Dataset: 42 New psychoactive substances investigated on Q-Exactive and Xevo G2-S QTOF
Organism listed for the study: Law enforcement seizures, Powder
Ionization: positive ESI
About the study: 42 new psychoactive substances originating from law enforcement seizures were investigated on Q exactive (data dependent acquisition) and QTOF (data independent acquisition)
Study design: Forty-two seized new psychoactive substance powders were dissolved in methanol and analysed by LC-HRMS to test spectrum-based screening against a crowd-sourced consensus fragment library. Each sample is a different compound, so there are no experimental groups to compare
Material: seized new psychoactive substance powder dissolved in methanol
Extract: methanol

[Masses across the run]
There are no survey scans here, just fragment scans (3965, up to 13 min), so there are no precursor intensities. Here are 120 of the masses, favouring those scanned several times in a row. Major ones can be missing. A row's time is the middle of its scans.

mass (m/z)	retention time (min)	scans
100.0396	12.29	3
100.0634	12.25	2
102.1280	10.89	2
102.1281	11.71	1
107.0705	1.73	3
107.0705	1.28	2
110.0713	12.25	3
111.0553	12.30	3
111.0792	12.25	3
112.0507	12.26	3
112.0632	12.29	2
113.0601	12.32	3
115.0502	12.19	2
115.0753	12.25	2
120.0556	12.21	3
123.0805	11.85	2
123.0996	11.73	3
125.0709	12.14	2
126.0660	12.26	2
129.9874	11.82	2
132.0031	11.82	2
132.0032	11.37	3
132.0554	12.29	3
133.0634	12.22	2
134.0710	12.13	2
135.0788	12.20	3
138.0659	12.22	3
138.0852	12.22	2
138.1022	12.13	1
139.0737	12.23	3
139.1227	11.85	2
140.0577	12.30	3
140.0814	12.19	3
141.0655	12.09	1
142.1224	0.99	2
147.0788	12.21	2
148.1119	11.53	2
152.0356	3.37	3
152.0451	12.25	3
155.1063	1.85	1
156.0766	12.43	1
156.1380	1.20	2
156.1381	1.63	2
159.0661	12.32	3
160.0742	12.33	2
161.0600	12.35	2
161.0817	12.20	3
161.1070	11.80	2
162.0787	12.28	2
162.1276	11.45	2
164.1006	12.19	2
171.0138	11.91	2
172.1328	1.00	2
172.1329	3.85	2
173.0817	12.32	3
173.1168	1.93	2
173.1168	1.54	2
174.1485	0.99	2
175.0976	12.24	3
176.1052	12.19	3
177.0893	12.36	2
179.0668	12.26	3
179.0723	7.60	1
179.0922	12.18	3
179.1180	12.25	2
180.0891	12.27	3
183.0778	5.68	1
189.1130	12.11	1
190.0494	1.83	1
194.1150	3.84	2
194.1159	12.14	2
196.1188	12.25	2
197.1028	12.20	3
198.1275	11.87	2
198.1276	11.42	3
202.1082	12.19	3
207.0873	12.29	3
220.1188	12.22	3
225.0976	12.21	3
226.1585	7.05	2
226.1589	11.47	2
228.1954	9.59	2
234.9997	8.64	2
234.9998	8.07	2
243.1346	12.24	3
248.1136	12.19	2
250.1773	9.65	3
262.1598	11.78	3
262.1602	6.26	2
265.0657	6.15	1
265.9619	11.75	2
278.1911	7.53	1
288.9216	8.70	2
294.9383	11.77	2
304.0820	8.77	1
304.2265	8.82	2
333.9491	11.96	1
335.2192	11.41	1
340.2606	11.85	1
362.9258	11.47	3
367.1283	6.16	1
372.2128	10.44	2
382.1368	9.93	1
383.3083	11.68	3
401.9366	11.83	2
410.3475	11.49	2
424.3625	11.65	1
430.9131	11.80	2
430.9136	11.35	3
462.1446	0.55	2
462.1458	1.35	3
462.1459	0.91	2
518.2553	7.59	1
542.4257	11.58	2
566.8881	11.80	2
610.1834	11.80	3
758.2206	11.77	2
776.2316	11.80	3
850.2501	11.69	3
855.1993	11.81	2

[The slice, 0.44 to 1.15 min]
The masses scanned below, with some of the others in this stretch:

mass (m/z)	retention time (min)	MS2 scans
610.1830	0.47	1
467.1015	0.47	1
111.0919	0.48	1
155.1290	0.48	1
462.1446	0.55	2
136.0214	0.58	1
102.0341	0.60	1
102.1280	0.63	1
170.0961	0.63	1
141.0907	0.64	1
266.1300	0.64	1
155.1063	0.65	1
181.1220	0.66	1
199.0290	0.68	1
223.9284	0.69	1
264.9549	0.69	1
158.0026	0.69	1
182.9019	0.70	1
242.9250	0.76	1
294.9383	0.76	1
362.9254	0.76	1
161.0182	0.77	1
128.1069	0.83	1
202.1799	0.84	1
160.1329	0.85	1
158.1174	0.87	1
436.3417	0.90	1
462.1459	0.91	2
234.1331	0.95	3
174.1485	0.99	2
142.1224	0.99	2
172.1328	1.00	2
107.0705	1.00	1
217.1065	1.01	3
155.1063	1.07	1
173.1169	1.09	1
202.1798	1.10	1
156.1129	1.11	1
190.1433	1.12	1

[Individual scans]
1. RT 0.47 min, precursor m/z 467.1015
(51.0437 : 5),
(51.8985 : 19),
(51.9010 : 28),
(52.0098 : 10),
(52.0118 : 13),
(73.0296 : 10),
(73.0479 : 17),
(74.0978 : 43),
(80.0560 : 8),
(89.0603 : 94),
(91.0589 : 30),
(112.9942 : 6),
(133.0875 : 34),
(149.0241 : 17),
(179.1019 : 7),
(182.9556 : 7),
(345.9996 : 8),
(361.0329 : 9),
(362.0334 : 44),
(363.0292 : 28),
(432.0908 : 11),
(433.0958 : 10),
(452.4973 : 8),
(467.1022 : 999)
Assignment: Low-mass fragments fit 89.0603 C4H9O2+, 74.0978 C4H12N+, 73.0296 C3H5O2+. Possible markers: 89.0603 (polyethylene glycol unit). No confident formula. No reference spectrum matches.

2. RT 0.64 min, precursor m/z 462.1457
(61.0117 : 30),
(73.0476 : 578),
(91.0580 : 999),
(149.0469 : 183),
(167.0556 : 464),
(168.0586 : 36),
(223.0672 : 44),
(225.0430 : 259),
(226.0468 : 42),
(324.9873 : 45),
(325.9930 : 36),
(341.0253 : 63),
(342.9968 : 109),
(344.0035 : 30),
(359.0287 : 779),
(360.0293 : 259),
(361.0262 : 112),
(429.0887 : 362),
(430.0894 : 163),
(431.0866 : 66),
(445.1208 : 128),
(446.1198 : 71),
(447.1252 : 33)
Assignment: Reads as siloxane background ion.

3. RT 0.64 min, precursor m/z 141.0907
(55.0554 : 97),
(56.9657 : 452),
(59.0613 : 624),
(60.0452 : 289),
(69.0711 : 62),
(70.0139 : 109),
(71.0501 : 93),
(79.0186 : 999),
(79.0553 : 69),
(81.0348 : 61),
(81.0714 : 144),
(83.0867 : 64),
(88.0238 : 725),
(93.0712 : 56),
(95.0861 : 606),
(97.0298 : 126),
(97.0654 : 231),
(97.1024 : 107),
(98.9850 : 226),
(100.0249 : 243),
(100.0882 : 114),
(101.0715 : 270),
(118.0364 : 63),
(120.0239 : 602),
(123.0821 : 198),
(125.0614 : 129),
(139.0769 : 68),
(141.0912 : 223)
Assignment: Ion formula C8H13O2+; adduct and structure open. Much of the strong signal is not assigned to this ion.

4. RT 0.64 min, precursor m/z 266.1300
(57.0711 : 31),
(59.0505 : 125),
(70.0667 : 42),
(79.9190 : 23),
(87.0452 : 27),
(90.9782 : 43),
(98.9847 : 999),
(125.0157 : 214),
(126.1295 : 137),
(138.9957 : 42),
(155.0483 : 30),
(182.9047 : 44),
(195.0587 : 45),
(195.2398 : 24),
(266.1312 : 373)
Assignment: Ion formula C15H21ClNO+; adduct and structure open. Much of the strong signal is not assigned to this ion.

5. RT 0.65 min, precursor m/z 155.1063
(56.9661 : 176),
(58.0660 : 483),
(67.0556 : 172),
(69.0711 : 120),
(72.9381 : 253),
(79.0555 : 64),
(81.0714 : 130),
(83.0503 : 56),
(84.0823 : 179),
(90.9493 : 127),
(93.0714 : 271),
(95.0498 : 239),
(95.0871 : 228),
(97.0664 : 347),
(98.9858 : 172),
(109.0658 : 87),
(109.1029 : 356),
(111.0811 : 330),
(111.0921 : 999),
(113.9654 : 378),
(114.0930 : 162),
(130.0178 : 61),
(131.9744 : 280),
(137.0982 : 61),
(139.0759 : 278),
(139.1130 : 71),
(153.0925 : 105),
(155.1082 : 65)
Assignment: Low-mass fragments fit 114.0930 C6H12NO+, 111.0921 C6H11N2+, 97.0664 C6H9O+, 95.0871 C7H11+, 93.0714 C7H9+, 84.0823 C5H10N+, 81.0714 C6H9+, 79.0555 C6H7+, 69.0711 C5H9+, 67.0556 C5H7+. Possible markers: 84.0823 (lysine or pipecolate immonium). No confident formula. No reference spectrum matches.

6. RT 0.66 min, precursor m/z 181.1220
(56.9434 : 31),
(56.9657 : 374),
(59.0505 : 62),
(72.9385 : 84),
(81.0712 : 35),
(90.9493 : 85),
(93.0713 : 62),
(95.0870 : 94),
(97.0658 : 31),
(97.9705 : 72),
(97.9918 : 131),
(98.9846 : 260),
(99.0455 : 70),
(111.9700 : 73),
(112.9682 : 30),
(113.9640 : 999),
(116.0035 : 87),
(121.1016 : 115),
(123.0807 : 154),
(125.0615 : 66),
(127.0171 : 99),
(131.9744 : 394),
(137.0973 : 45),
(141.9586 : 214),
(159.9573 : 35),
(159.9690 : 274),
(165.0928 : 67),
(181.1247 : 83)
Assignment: Ion C11H17O2+, likely [M+H]+ of C11H16O2; structure open. Much of the strong signal is not assigned to this ion.

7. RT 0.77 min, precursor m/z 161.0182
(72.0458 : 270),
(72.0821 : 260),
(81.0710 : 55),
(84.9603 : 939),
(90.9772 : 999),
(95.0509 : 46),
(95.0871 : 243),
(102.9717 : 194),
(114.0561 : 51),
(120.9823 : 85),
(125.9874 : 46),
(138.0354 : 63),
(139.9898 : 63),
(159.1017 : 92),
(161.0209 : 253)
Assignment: No confident formula. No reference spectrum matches.

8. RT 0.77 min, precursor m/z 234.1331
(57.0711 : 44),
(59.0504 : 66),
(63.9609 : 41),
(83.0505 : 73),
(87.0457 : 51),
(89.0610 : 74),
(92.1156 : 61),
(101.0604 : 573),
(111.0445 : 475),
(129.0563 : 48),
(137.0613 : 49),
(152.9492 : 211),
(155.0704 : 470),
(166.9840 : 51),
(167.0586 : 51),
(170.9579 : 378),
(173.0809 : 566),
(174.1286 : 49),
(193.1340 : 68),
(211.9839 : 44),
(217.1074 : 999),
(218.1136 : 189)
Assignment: Ion formula C10H20NO5+; adduct and structure open.
Annotated peaks:
  57.0711 C4H9+
  59.0504 C3H7O+
  83.0505 C5H7O+
  87.0457 C4H7O2+
  89.0610 C4H9O2+
  101.0604 C5H9O2+
  111.0445 C6H7O2+
  129.0563 C6H9O3+
  137.0613 C8H9O2+
  155.0704 C8H11O3+
  173.0809 C8H13O4+
  217.1074 C10H17O5+

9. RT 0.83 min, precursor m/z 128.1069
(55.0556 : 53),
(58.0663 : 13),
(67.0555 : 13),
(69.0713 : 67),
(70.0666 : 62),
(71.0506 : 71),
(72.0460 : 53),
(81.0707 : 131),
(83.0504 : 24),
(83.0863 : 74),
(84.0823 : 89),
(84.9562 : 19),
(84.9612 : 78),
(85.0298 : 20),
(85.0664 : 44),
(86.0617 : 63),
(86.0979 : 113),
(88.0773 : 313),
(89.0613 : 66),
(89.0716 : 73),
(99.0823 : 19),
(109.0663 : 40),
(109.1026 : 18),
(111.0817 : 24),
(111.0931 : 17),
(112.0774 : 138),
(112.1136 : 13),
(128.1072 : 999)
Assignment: Ion C7H14NO+, likely [M+H]+ of C7H13NO; structure open.
Annotated peaks:
  55.0556 C4H7+
  58.0663 C3H8N+
  67.0555 C5H7+
  69.0713 C5H9+
  70.0666 C4H8N+
  71.0506 C4H7O+
  72.0460 C3H6NO+
  81.0707 C6H9+
  83.0504 C5H7O+
  83.0863 C6H11+
  84.0823 C5H10N+
  85.0664 C5H9O+
  86.0617 C4H8NO+
  86.0979 C5H12N+
  88.0773 C4H10NO+
  99.0823 C6H11O+
  111.0817 C7H11O+
  112.0774 C6H10NO+
  128.1072 precursor

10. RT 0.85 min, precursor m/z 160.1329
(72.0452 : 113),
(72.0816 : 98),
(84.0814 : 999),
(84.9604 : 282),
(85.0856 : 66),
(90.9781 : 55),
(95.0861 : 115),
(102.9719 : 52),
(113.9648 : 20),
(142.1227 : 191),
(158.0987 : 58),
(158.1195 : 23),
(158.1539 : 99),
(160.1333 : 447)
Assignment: Ion formula C8H18NO2+; adduct and structure open.
Annotated peaks:
  72.0452 C3H6NO+
  72.0816 C4H10N+
  84.0814 C5H10N+
  95.0861 C7H11+
  142.1227 C8H16NO+
  160.1333 precursor

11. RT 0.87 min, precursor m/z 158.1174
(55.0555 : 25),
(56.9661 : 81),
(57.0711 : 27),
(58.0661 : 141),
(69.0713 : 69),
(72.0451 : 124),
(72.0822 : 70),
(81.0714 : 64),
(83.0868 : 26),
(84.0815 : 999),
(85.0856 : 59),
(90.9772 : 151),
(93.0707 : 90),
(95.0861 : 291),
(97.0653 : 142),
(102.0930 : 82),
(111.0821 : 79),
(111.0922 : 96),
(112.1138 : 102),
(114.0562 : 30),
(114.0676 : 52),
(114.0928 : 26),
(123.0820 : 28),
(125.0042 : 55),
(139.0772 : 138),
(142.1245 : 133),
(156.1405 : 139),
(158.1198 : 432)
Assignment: Ion formula C8H16NO2+; adduct and structure open.
Annotated peaks:
  58.0661 C3H8N+
  69.0713 C5H9+
  72.0451 C3H6NO+
  72.0822 C4H10N+
  81.0714 C6H9+
  84.0815 C5H10N+
  93.0707 C7H9+
  95.0861 C7H11+
  97.0653 C6H9O+
  102.0930 C5H12NO+
  111.0821 C7H11O+
  112.1138 C7H14N+
  158.1198 precursor

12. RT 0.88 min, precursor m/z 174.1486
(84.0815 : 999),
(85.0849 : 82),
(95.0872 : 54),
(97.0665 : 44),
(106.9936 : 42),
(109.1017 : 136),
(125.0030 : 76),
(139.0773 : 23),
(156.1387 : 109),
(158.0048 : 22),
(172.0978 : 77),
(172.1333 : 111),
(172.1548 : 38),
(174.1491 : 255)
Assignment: Ion C9H20NO2+, likely [M+H]+ of C9H19NO2; structure open.
Annotated peaks:
  84.0815 C5H10N+
  95.0872 C7H11+
  97.0665 C6H9O+
  109.1017 C8H13+
  156.1387 C9H18NO+
  174.1491 precursor

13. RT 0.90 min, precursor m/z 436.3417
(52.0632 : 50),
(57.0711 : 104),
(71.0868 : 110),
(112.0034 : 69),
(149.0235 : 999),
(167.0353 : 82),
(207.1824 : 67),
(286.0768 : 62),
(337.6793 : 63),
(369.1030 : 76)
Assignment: Ion C26H46NO4+, likely [M+NH4]+ of C26H42O4; structure open. Likely class: Benzene and substituted derivatives.
Annotated peaks:
  57.0711 C4H9+
  71.0868 C5H11+
  149.0235 C8H5O3+
  167.0353 C8H7O4+
Ranked candidates for C26H42O4 [M+NH4]+:
  Dinonyl phthalate, CCCCCCCCCOC(=O)c1ccccc1C(=O)OCCCCCCCCC (11%)
  Octyl decyl phthalate, CCCCCCCCCCOC(=O)c1ccccc1C(=O)OCCCCCCCC (5%)
  1-O-heptyl 2-O-undecyl benzene-1,2-dicarboxylate, CCCCCCCCCCCOC(=O)c1ccccc1C(=O)OCCCCCCC (4%)
  bis(2-ethylheptyl) benzene-1,2-dicarboxylate, CCCCCC(CC)COC(=O)c1ccccc1C(=O)OCC(CC)CCCCC (3%)
  none of these (77%)

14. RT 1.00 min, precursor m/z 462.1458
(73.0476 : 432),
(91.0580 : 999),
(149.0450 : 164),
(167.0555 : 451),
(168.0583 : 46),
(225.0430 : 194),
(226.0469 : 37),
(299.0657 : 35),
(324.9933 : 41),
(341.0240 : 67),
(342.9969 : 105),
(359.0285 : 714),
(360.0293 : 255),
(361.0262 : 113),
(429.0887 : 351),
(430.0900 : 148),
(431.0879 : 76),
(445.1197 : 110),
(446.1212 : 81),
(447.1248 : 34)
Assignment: Reads as siloxane background ion.

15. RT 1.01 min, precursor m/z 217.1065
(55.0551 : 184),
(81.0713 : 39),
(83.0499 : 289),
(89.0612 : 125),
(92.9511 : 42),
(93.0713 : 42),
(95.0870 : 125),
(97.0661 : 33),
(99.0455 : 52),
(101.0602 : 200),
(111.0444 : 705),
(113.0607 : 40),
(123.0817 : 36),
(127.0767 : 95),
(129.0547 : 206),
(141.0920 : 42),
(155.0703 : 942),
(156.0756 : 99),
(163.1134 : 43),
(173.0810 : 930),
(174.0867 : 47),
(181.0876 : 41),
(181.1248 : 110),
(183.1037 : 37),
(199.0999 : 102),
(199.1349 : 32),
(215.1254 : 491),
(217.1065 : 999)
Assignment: Ion formula C10H17O5+; adduct and structure open.
Annotated peaks:
  55.0551 C4H7+
  81.0713 C6H9+
  83.0499 C5H7O+
  89.0612 C4H9O2+
  93.0713 C7H9+
  95.0870 C7H11+
  99.0455 C5H7O2+
  101.0602 C5H9O2+
  111.0444 C6H7O2+
  113.0607 C6H9O2+
  127.0767 C7H11O2+
  129.0547 C6H9O3+
  141.0920 C8H13O2+
  155.0703 C8H11O3+
  173.0810 C8H13O4+
  181.0876 C10H13O3+
  217.1065 precursor

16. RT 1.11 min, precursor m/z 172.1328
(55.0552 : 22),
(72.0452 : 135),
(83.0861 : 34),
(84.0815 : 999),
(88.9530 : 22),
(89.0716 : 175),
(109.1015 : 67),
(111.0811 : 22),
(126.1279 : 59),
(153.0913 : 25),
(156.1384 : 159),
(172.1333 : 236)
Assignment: Ion formula C9H18NO2+; adduct and structure open.
Annotated peaks:
  72.0452 C3H6NO+
  84.0815 C5H10N+
  109.1015 C8H13+
  126.1279 C8H16N+
  172.1333 precursor

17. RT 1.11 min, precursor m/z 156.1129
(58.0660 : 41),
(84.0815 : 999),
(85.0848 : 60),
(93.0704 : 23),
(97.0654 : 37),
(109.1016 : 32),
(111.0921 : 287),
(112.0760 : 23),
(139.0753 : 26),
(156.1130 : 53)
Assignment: Ion C7H14N3O+, likely [M+H]+ of C7H13N3O; structure open. Likely class: Carboxylic acids and derivatives.
Annotated peaks:
  58.0660 C3H8N+
  84.0815 C5H10N+
  111.0921 C6H11N2+
  156.1130 precursor

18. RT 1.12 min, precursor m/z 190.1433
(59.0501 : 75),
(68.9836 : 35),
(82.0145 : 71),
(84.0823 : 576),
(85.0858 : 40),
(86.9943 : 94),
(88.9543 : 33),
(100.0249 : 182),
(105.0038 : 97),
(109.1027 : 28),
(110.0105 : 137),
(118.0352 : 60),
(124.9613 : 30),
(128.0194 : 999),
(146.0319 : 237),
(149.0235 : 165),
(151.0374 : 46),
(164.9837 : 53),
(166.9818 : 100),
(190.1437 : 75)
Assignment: Ion formula C9H20NO3+; adduct and structure open. Another ion of the same compound would help confirm this. Much of the strong signal is not assigned to this ion.

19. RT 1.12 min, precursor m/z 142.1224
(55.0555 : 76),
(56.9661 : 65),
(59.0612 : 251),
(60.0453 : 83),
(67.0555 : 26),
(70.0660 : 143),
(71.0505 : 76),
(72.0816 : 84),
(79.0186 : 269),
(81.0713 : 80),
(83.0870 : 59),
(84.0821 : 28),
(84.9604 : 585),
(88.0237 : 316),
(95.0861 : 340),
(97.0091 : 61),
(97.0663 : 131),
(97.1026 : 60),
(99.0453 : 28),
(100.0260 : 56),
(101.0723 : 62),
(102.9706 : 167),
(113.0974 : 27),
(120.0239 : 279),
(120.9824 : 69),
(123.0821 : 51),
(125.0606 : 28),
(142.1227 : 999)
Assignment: Ion C8H16NO+, likely [M+H]+ of C8H15NO; structure open. Much of the strong signal is not assigned to this ion.

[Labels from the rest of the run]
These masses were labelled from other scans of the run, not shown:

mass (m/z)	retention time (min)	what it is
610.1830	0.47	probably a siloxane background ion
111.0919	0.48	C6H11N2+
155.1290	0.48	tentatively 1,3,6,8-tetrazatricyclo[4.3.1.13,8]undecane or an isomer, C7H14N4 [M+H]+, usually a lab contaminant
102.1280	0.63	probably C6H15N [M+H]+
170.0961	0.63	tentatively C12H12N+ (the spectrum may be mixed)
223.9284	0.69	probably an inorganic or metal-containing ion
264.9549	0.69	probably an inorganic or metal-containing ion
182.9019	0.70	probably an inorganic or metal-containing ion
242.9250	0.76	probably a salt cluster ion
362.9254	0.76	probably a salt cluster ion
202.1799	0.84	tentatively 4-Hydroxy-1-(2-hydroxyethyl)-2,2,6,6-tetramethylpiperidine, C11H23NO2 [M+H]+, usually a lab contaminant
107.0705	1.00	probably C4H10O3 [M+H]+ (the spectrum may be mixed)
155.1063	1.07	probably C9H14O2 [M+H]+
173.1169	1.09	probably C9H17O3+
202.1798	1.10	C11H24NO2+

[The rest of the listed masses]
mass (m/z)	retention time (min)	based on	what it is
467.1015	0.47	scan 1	unassigned
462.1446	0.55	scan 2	probably a siloxane background ion
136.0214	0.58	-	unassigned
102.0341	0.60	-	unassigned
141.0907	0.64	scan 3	probably C8H13O2+ (the spectrum may be mixed)
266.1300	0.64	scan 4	probably C15H21ClNO+ (the spectrum may be mixed)
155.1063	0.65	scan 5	unassigned
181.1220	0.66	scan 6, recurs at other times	probably C11H16O2 [M+H]+ (the spectrum may be mixed) (perhaps background, or a peak's tail)
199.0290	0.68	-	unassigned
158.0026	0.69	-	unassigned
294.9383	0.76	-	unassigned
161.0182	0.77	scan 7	unassigned
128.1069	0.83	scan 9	probably C7H13NO [M+H]+
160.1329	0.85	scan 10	C8H18NO2+
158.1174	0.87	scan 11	C8H16NO2+
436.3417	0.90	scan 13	probably C26H42O4 [M+NH4]+
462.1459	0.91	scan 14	probably a siloxane background ion
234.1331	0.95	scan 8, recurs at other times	C10H20NO5+ (perhaps background, or a peak's tail)
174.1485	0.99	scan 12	probably C9H19NO2 [M+H]+
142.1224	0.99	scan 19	probably C8H15NO [M+H]+ (the spectrum may be mixed)
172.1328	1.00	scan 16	C9H18NO2+
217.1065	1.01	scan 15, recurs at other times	C10H17O5+ (perhaps background, or a peak's tail)
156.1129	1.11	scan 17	probably C7H13N3O [M+H]+
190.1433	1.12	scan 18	probably C9H20NO3+ (the spectrum may be mixed)